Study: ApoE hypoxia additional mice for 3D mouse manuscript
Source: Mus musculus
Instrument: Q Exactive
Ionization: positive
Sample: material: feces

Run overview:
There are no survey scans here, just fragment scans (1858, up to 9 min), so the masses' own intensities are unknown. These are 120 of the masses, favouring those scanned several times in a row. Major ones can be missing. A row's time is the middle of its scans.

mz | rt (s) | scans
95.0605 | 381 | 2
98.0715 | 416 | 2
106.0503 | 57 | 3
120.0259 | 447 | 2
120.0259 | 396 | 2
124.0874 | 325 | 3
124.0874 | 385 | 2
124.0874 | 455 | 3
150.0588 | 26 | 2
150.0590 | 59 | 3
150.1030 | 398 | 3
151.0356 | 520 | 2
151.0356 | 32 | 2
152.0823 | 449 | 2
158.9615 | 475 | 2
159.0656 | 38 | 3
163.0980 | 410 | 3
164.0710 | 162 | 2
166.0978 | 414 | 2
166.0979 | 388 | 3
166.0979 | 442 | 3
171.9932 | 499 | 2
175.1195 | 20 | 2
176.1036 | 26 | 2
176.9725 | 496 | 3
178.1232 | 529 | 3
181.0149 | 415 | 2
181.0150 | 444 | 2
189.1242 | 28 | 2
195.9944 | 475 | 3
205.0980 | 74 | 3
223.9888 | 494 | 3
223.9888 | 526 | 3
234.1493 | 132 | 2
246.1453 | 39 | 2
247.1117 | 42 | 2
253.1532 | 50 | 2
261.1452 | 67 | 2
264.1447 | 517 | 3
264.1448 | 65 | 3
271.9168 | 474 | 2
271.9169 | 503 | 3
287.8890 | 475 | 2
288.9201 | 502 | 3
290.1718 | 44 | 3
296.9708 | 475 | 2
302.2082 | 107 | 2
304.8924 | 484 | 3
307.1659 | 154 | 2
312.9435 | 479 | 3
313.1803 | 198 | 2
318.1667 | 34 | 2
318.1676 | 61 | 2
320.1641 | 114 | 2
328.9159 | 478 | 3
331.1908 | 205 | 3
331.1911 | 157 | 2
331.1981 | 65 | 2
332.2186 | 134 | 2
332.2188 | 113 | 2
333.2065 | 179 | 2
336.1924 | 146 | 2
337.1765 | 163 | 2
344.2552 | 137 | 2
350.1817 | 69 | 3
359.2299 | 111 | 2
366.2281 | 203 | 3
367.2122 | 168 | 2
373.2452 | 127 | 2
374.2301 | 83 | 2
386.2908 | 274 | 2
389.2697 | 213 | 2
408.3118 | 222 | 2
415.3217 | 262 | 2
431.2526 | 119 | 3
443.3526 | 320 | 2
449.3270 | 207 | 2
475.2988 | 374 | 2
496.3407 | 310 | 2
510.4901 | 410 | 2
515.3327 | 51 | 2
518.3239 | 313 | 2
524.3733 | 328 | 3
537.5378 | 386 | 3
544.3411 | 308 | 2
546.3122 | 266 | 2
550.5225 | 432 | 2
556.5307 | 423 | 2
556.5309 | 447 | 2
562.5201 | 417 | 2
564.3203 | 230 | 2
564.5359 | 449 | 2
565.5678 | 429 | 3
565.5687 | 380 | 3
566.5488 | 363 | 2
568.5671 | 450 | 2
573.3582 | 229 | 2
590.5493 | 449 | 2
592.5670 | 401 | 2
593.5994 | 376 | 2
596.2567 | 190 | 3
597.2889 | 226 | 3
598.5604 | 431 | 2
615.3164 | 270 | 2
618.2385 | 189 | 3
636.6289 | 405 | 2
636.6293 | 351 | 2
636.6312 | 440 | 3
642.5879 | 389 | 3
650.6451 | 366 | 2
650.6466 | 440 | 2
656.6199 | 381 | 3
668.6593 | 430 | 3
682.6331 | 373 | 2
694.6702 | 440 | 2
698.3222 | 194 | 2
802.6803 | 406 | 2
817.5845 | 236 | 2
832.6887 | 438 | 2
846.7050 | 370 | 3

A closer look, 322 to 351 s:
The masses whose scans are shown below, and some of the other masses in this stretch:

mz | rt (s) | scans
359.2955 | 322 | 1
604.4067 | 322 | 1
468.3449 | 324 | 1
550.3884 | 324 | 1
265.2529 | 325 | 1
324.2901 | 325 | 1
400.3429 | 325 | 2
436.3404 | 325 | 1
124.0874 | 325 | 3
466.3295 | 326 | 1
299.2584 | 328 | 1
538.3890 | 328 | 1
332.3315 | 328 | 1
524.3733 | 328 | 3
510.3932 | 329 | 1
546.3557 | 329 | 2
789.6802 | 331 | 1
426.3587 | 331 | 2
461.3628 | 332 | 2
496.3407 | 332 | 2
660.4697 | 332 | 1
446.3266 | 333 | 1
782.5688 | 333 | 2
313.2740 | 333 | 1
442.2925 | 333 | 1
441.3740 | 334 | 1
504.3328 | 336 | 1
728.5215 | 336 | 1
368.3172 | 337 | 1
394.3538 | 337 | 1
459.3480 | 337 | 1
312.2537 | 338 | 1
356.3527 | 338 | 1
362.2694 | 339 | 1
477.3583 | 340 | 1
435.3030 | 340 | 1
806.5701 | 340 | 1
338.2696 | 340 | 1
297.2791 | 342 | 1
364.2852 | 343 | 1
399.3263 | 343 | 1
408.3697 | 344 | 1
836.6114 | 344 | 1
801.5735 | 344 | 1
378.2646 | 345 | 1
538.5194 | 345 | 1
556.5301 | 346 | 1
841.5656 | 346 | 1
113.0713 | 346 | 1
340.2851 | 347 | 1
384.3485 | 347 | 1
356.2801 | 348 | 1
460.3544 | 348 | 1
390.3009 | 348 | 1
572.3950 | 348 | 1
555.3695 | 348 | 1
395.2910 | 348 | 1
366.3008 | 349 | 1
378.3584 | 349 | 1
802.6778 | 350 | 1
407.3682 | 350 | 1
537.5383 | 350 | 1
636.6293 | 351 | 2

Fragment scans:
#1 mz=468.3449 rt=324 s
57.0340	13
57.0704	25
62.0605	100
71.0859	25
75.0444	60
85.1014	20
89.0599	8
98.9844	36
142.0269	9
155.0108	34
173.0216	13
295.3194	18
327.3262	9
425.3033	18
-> Tentatively the lipid LPE O-18:0 (C23H50NO6P, [M+H]+). Confidence 0.70.
Fragment ions: 57.0340: C3H5O+ | 57.0704: C4H9+ | 62.0605: C2H8NO+ | 71.0859: C5H11+ | 75.0444: C3H7O2+ | 85.1014: C6H13+ | 98.9844: H4O4P+ | 142.0269: C2H9NO4P+ | 155.0108: C3H8O5P+ | 173.0216: C3H10O6P+ | 327.3262: C21H43O2+ loss of C2H8NO4P | 425.3033: C21H46O6P+ loss of C2H5N

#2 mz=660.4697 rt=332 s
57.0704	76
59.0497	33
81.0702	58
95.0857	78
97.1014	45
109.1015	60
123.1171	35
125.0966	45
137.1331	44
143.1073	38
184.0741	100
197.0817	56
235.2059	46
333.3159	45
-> Low-mass fragments fit 143.1073 C8H15O2+, 137.1331 C10H17+, 125.0966 C8H13O+, 123.1171 C9H15+, 109.1015 C8H13+, 97.1014 C7H13+, 95.0857 C7H11+, 81.0702 C6H9+, 59.0497 C3H7O+, 57.0704 C4H9+. Formula: undetermined. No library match.

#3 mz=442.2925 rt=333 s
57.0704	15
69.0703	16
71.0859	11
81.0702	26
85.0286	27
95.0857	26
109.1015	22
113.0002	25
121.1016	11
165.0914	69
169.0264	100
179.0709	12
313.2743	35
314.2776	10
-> [M+NH4]+ of C20H41O7P; a weak lead is CCCCCCCCCCCCCCCC(=O)OCC(O)COP(=O)(O)OC or something close to it. Confidence 0.69.
Fragment ions: 57.0704: C4H9+ | 69.0703: C5H9+ | 71.0859: C5H11+ | 81.0702: C6H9+ | 85.0286: C4H5O2+ | 95.0857: C7H11+ | 109.1015: C8H13+ | 113.0002: CH6O4P+ | 121.1016: C9H13+ | 165.0914: C10H13O2+ | 169.0264: C4H10O5P+ | 179.0709: C10H11O3+ | 313.2743: C19H37O3+

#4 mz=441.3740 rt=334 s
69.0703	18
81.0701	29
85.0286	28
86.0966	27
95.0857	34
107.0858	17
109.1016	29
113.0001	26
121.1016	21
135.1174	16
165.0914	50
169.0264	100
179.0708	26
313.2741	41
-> Low-mass fragments fit 135.1174 C10H15+, 121.1016 C9H13+, 109.1016 C8H13+, 107.0858 C8H11+, 95.0857 C7H11+, 86.0966 C5H12N+, 85.0286 C4H5O2+, 81.0701 C6H9+, 69.0703 C5H9+. Often a marker: 86.0966 (leucine or isoleucine immonium); isomers are possible. Formula: undetermined. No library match.

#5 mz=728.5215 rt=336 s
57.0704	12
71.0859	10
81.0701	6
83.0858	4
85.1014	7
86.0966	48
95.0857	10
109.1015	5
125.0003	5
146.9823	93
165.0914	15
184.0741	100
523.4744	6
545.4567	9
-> Ion formula probably C38H76NNaO8P+. Confidence 0.87. Class: Glycerophospholipids.
Fragment ions: 57.0704: C4H9+ | 71.0859: C5H11+ | 81.0701: C6H9+ | 83.0858: C6H11+ | 85.1014: C6H13+ | 86.0966: C5H12N+ | 95.0857: C7H11+ | 109.1015: C8H13+ | 146.9823: C2H5NaO4P+ | 165.0914: C10H13O2+ | 523.4744: C33H63O4+

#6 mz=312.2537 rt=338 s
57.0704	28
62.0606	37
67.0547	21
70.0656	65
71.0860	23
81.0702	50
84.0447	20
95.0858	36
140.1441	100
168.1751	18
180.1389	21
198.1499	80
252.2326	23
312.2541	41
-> Ion formula probably C18H34NO3+. Confidence 0.71.
Fragment ions: 57.0704: C4H9+ | 62.0606: C2H8NO+ | 67.0547: C5H7+ | 70.0656: C4H8N+ | 71.0860: C5H11+ | 81.0702: C6H9+ | 84.0447: C4H6NO+ | 95.0858: C7H11+ | 140.1441: C9H18N+ loss of C9H16O3 | 168.1751: C11H22N+ loss of C7H12O3 | 180.1389: C11H18NO+ loss of C7H16O2 | 198.1499: C11H20NO2+ loss of C7H14O | 252.2326: C16H30NO+ loss of C2H4O2 | 312.2541: C18H34NO3+ precursor

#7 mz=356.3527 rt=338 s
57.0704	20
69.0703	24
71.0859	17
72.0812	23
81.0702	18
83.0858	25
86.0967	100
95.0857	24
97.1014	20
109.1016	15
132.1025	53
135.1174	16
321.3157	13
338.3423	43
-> C22H46NO2+; most likely C22H45NO2 as [M+H]+. No structure assigned. Confidence 0.73.
Fragment ions: 57.0704: C4H9+ | 69.0703: C5H9+ | 71.0859: C5H11+ | 72.0812: C4H10N+ | 81.0702: C6H9+ | 83.0858: C6H11+ | 86.0967: C5H12N+ | 95.0857: C7H11+ | 97.1014: C7H13+ | 109.1016: C8H13+ | 132.1025: C6H14NO2+ | 135.1174: C10H15+ | 321.3157: C22H41O+ loss of H2O + NH3 | 338.3423: C22H44NO+ loss of H2O

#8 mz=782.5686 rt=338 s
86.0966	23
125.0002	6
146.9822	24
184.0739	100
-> Ion formula C42H82NNaO8P+; adduct and structure open. Confidence 0.95. Class: Glycerophospholipids.
Fragment ions: 86.0966: C5H12N+ | 146.9822: C2H5NaO4P+

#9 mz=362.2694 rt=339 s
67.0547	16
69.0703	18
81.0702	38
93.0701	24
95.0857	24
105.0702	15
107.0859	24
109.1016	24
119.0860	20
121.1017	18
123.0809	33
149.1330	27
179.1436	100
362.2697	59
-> Ion formula C22H36NO3+; adduct and structure open. Confidence 1.00.
Fragment ions: 67.0547: C5H7+ | 69.0703: C5H9+ | 81.0702: C6H9+ | 93.0701: C7H9+ | 95.0857: C7H11+ | 105.0702: C8H9+ | 107.0859: C8H11+ | 109.1016: C8H13+ | 119.0860: C9H11+ | 121.1017: C9H13+ | 123.0809: C8H11O+ | 149.1330: C11H17+ | 179.1436: C12H19O+ loss of C10H17NO2 | 362.2697: C22H36NO3+ precursor

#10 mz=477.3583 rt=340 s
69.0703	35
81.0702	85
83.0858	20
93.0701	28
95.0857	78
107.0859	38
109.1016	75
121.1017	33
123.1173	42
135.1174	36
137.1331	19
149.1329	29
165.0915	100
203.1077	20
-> C29H49O5+; most likely C29H48O5 as [M+H]+. No structure assigned. Confidence 0.86. Class: Prenol lipids.
Possible structures for C29H48O5 [M+H]+ (probability): CC1=C(C)C(=O)C(CCC(C)(O)CCCC(C)CCCC(C)CCCC(C)C(=O)O)=C(C)C1=O, p=0.18 | other, p=0.82
Fragment ions: 69.0703: C5H9+ | 81.0702: C6H9+ | 83.0858: C6H11+ | 93.0701: C7H9+ | 95.0857: C7H11+ | 107.0859: C8H11+ | 109.1016: C8H13+ | 121.1017: C9H13+ | 123.1173: C9H15+ | 135.1174: C10H15+ | 137.1331: C10H17+ | 149.1329: C11H17+ | 165.0915: C10H13O2+ | 203.1077: C13H15O2+

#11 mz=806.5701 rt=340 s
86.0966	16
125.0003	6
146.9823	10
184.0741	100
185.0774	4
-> Lipid PC 38:6 (C46H80NO8P, [M+H]+); chains and positions are not fixed. Confidence 0.97.
Fragment ions: 86.0966: C5H12N+ | 125.0003: C2H6O4P+ | 184.0741: C5H15NO4P+

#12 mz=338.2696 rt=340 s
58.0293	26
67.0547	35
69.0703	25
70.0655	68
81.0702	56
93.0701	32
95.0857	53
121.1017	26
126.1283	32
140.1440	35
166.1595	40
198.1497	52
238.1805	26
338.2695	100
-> Ion formula C20H36NO3+; adduct and structure open. Confidence 0.99.
Fragment ions: 58.0293: C2H4NO+ | 67.0547: C5H7+ | 69.0703: C5H9+ | 70.0655: C4H8N+ | 81.0702: C6H9+ | 93.0701: C7H9+ | 95.0857: C7H11+ | 121.1017: C9H13+ | 126.1283: C8H16N+ | 140.1440: C9H18N+ loss of C11H18O3 | 166.1595: C11H20N+ loss of C9H16O3 | 198.1497: C11H20NO2+ loss of C9H16O | 238.1805: C14H24NO2+ loss of C6H12O | 338.2695: C20H36NO3+ precursor

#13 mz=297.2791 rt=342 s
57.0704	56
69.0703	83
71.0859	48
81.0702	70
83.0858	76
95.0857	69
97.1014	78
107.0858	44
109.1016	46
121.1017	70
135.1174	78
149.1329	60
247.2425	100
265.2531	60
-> Tentatively the lipid FA 18:1 methyl ester (C19H36O2, [M+H]+). Confidence 0.65.
Fragment ions: 57.0704: C4H9+ | 69.0703: C5H9+ | 71.0859: C5H11+ | 81.0702: C6H9+ | 83.0858: C6H11+ | 95.0857: C7H11+ | 97.1014: C7H13+ | 107.0858: C8H11+ | 109.1016: C8H13+ loss of C11H24O2 | 121.1017: C9H13+ | 135.1174: C10H15+ | 149.1329: C11H17+ | 247.2425: C18H31+ | 265.2531: C18H33O+ loss of CH4O

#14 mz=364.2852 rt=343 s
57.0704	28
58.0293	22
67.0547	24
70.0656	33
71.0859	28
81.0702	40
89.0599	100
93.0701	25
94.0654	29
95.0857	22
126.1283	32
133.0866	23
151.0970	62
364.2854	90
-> Ion formula C22H38NO3+; adduct and structure open. Confidence 0.99.
Fragment ions: 57.0704: C4H9+ | 58.0293: C2H4NO+ | 67.0547: C5H7+ | 70.0656: C4H8N+ | 71.0859: C5H11+ | 81.0702: C6H9+ | 93.0701: C7H9+ | 94.0654: C6H8N+ | 95.0857: C7H11+ | 126.1283: C8H16N+ | 364.2854: C22H38NO3+ precursor

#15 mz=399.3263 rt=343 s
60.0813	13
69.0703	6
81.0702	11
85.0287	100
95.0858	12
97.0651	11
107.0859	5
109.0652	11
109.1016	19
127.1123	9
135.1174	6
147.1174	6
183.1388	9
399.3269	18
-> Ion formula C27H43O2+; adduct and structure open. Confidence 1.00.
Fragment ions: 69.0703: C5H9+ | 81.0702: C6H9+ | 85.0287: C4H5O2+ | 95.0858: C7H11+ | 97.0651: C6H9O+ | 107.0859: C8H11+ | 109.0652: C7H9O+ | 109.1016: C8H13+ | 127.1123: C8H15O+ | 135.1174: C10H15+ | 147.1174: C11H15+ | 183.1388: C11H19O2+ | 399.3269: C27H43O2+ precursor

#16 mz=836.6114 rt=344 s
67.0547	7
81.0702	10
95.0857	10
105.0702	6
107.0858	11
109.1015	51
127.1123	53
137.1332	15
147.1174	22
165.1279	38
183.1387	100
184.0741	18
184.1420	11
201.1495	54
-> C44H86NO13+; most likely C44H82O13 as [M+NH4]+. No structure assigned. Confidence 0.88.
Fragment ions: 67.0547: C5H7+ | 81.0702: C6H9+ | 95.0857: C7H11+ | 105.0702: C8H9+ | 107.0858: C8H11+ | 109.1015: C8H13+ | 127.1123: C8H15O+ | 137.1332: C10H17+ | 147.1174: C11H15+ | 165.1279: C11H17O+ | 183.1387: C11H19O2+ | 201.1495: C11H21O3+

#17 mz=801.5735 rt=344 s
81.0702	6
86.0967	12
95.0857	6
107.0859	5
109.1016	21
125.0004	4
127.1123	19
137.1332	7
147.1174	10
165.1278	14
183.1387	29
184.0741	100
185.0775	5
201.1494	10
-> Comes out with scan 16, and together they fit one molecule, C44H82O13, as [M+NH4]+ there and [M+H-H2O]+ here. Without that clue: Low-mass fragments fit 165.1278 C11H17O+, 147.1174 C11H15+, 137.1332 C10H17+, 127.1123 C8H15O+, 109.1016 C8H13+, 95.0857 C7H11+, 86.0967 C5H12N+, 81.0702 C6H9+. Formula: undetermined. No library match.

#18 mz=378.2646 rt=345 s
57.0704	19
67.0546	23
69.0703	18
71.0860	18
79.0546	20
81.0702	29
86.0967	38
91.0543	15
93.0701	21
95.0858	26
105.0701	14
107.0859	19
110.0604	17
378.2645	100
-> Ion formula C22H36NO4+; adduct and structure open. Confidence 0.99.
Fragment ions: 57.0704: C4H9+ | 67.0546: C5H7+ | 69.0703: C5H9+ | 71.0860: C5H11+ | 79.0546: C6H7+ | 81.0702: C6H9+ | 86.0967: C5H12N+ | 91.0543: C7H7+ | 93.0701: C7H9+ | 95.0858: C7H11+ | 105.0701: C8H9+ | 107.0859: C8H11+ | 110.0604: C6H8NO+ | 378.2645: C22H36NO4+ precursor

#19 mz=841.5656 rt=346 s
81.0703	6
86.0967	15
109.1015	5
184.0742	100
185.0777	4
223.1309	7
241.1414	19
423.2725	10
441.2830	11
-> Elutes with scan 16, and the two masses fit one molecule, C44H82O13, as [M+NH4]+ there and [M+Na]+ here. Going by this scan only: Low-mass fragments fit 109.1015 C8H13+, 86.0967 C5H12N+, 81.0703 C6H9+. Formula: undetermined. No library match.

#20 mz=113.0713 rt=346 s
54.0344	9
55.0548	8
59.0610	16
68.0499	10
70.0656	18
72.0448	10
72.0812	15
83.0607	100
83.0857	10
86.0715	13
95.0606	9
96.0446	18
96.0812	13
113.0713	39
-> Ion formula C5H9N2O+; adduct and structure open. Confidence 1.00.
Fragment ions: 54.0344: C3H4N+ loss of C2H5NO | 55.0548: C4H7+ loss of CH2N2O | 59.0610: C2H7N2+ loss of C3H2O | 68.0499: C4H6N+ loss of CH3NO | 70.0656: C4H8N+ loss of HNCO | 72.0448: C3H6NO+ loss of C2H3N | 83.0607: C4H7N2+ loss of CH2O | 95.0606: C5H7N2+ loss of H2O | 96.0446: C5H6NO+ loss of NH3 | 113.0713: C5H9N2O+ precursor

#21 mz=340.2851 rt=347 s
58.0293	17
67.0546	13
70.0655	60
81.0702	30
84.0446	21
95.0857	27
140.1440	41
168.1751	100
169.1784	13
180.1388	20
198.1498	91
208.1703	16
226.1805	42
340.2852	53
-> Ion formula C20H38NO3+; adduct and structure open. Confidence 0.99.
Fragment ions: 58.0293: C2H4NO+ | 67.0546: C5H7+ | 70.0655: C4H8N+ | 81.0702: C6H9+ | 84.0446: C4H6NO+ | 95.0857: C7H11+ | 140.1440: C9H18N+ | 168.1751: C11H22N+ loss of C9H16O3 | 180.1388: C11H18NO+ loss of C9H20O2 | 198.1498: C11H20NO2+ loss of C9H18O | 208.1703: C13H22NO+ loss of C7H16O2 | 226.1805: C13H24NO2+ loss of C7H14O | 340.2852: C20H38NO3+ precursor

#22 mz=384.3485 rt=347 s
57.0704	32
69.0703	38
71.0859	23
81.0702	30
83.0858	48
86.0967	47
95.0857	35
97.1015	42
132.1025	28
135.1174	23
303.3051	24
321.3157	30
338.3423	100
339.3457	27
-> C23H46NO3+; most likely C23H45NO3 as [M+H]+. No structure assigned. Confidence 0.94. Class: Carboxylic acids and derivatives.
Possible structures for C23H45NO3 [M+H]+ (probability): 2-(heptadecanoylamino)-4-methylpentanoic acid, CCCCCCCCCCCCCCCCC(=O)NC(CC(C)C)C(=O)O (in silico), p=0.06 | N-Stearoyl valine, CCCCCCCCCCCCCCCCCC(=O)NC(C(=O)O)C(C)C, p=0.05 | 23-amino-23-oxotricosanoic acid, NC(=O)CCCCCCCCCCCCCCCCCCCCCC(=O)O, p=0.03 | other, p=0.86
Fragment ions: 57.0704: C4H9+ | 69.0703: C5H9+ | 71.0859: C5H11+ | 81.0702: C6H9+ | 83.0858: C6H11+ | 86.0967: C5H12N+ | 95.0857: C7H11+ | 97.1015: C7H13+ | 132.1025: C6H14NO2+ | 135.1174: C10H15+ | 303.3051: C22H39+ | 321.3157: C22H41O+ loss of CH5NO2 | 338.3423: C22H44NO+ loss of CH2O2

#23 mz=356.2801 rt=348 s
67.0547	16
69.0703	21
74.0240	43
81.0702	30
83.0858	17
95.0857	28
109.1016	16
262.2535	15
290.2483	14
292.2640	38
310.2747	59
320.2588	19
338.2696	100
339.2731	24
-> C20H38NO4+; most likely C20H37NO4 as [M+H]+. No structure assigned. Confidence 0.96.
Fragment ions: 67.0547: C5H7+ | 69.0703: C5H9+ | 74.0240: C2H4NO2+ | 81.0702: C6H9+ | 83.0858: C6H11+ | 95.0857: C7H11+ | 109.1016: C8H13+ | 262.2535: C18H32N+ loss of C2H6O4 | 290.2483: C19H32NO+ | 292.2640: C19H34NO+ loss of CH2O2 + H2O | 310.2747: C19H36NO2+ loss of CH2O2 | 320.2588: C20H34NO2+ loss of 2 H2O | 338.2696: C20H36NO3+ loss of H2O

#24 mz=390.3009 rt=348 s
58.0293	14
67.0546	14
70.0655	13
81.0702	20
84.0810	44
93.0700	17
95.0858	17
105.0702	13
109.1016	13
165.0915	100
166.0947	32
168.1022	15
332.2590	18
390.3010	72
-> Ion formula C24H40NO3+; adduct and structure open. Confidence 0.95.
Fragment ions: 58.0293: C2H4NO+ | 67.0546: C5H7+ | 70.0655: C4H8N+ | 81.0702: C6H9+ | 84.0810: C5H10N+ | 93.0700: C7H9+ | 95.0858: C7H11+ | 105.0702: C8H9+ | 109.1016: C8H13+ | 165.0915: C10H13O2+ | 168.1022: C9H14NO2+ | 332.2590: C21H34NO2+ loss of C3H6O | 390.3010: C24H40NO3+ precursor

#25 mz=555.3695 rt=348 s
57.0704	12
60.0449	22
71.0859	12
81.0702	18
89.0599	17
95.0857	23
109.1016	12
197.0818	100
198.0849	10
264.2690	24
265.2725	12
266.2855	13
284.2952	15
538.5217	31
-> Ion formula probably C34H51O6+. This ion alone may not settle the call. Confidence 0.67.
Fragment ions: 57.0704: C4H9+ | 71.0859: C5H11+ | 81.0702: C6H9+ | 95.0857: C7H11+ | 109.1016: C8H13+ | 197.0818: C10H13O4+

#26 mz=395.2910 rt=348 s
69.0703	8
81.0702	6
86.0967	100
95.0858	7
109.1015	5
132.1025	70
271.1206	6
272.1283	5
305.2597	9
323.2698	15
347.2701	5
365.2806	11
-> Ion formula probably C22H39N2O4+. Confidence 0.69.
Fragment ions: 69.0703: C5H9+ | 81.0702: C6H9+ | 86.0967: C5H12N+ | 95.0858: C7H11+ | 109.1015: C8H13+ | 132.1025: C6H14NO2+ | 305.2597: C19H33N2O+ loss of C3H6O3 | 323.2698: C19H35N2O2+ loss of C3H4O2 | 347.2701: C21H35N2O2+ loss of CH4O2 | 365.2806: C21H37N2O3+ loss of CH2O

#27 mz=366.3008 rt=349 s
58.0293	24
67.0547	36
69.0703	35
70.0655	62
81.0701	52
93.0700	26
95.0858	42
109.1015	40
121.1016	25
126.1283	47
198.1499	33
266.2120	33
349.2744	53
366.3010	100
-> Ion formula C22H40NO3+; adduct and structure open. Confidence 0.99.
Fragment ions: 58.0293: C2H4NO+ | 67.0547: C5H7+ | 69.0703: C5H9+ | 70.0655: C4H8N+ | 81.0701: C6H9+ | 93.0700: C7H9+ | 95.0858: C7H11+ | 109.1015: C8H13+ | 121.1016: C9H13+ | 126.1283: C8H16N+ | 198.1499: C11H20NO2+ loss of C11H20O | 266.2120: C16H28NO2+ loss of C6H12O | 349.2744: C22H37O3+ loss of NH3 | 366.3010: C22H40NO3+ precursor

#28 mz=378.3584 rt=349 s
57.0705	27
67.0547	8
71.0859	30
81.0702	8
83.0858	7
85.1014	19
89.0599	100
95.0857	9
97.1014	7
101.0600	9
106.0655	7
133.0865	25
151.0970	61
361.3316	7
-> C21H48NO4+; most likely C21H44O4 as [M+NH4]+. No structure assigned. Confidence 0.95. Class: Organooxygen compounds.
Possible structures for C21H44O4 [M+NH4]+ (probability): 2-[2-(2-pentadecoxyethoxy)ethoxy]ethanol, CCCCCCCCCCCCCCCOCCOCCOCCO, p=0.48 | other, p=0.52
Fragment ions: 57.0705: C4H9+ | 67.0547: C5H7+ | 71.0859: C5H11+ | 81.0702: C6H9+ | 83.0858: C6H11+ | 85.1014: C6H13+ | 95.0857: C7H11+ | 97.1014: C7H13+ | 101.0600: C5H9O2+ | 151.0970: C6H15O4+ | 361.3316: C21H45O4+ loss of NH3

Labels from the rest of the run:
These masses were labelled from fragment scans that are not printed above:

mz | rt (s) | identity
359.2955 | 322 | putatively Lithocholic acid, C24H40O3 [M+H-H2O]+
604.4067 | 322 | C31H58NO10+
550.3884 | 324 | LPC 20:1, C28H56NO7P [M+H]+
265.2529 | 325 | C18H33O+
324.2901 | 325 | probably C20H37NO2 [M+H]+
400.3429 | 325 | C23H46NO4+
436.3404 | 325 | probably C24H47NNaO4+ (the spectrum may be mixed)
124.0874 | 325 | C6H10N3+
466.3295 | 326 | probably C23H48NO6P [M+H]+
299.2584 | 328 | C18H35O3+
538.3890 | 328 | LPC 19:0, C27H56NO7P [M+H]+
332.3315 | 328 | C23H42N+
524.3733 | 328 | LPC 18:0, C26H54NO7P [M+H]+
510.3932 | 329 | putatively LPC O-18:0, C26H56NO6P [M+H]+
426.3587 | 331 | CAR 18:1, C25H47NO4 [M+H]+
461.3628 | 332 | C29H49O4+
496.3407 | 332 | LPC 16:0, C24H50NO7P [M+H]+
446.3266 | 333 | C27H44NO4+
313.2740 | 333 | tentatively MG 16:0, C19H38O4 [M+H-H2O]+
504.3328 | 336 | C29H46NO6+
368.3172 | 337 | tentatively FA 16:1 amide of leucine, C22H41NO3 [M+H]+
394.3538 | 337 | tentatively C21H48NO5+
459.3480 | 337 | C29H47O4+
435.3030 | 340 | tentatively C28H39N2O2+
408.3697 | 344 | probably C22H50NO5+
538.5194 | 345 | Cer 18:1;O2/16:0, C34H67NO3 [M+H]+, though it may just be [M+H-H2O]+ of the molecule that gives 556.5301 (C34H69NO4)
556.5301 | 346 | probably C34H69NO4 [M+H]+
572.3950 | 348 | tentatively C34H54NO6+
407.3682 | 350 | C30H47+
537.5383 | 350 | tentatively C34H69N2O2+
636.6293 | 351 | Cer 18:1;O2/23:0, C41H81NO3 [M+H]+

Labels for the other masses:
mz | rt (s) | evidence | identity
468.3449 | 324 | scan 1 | tentatively LPE O-18:0, C23H50NO6P [M+H]+
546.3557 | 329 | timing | probably [M+Na]+ of the molecule that gives 524.3733 (LPC 18:0)
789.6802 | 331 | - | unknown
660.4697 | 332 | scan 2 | unknown
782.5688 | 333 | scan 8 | C42H82NNaO8P+
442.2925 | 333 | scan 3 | tentatively CCCCCCCCCCCCCCCC(=O)OCC(O)COP(=O)(O)OC or an isomer, C20H41O7P [M+NH4]+
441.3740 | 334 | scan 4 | unknown
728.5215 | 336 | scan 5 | tentatively C38H76NNaO8P+
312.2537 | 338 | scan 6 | tentatively C18H34NO3+
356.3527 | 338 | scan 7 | probably C22H45NO2 [M+H]+
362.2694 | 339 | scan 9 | C22H36NO3+
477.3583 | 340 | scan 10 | probably C29H48O5 [M+H]+
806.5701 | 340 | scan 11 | PC 38:6, C46H80NO8P [M+H]+
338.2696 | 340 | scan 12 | C20H36NO3+
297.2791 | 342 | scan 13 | tentatively FA 18:1 methyl ester, C19H36O2 [M+H]+
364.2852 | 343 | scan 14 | C22H38NO3+
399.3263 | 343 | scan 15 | C27H43O2+
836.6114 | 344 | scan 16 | probably C44H82O13 [M+NH4]+
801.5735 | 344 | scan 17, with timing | probably [M+H-H2O]+ of the molecule that gives 836.6114 (C44H82O13)
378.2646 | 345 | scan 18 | C22H36NO4+
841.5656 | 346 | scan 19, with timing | probably [M+Na]+ of the molecule that gives 836.6114 (C44H82O13)
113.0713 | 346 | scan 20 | C5H9N2O+
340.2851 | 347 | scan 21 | C20H38NO3+
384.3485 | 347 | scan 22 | probably C23H45NO3 [M+H]+
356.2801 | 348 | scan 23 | probably C20H37NO4 [M+H]+
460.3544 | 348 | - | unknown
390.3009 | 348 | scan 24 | C24H40NO3+
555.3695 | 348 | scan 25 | tentatively C34H51O6+
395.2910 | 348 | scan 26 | tentatively C22H39N2O4+
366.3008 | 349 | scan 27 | C22H40NO3+
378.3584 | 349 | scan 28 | probably C21H44O4 [M+NH4]+
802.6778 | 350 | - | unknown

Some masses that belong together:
- At 328 s, 2 masses probably come from one molecule, LPC 18:0 (C26H54NO7P): 524.3733 [M+H]+ and 546.3557 [M+Na]+.
- At 344 s, 3 masses probably come from one molecule, C44H82O13: 836.6114 [M+NH4]+, 841.5656 [M+Na]+ and 801.5735 [M+H-H2O]+.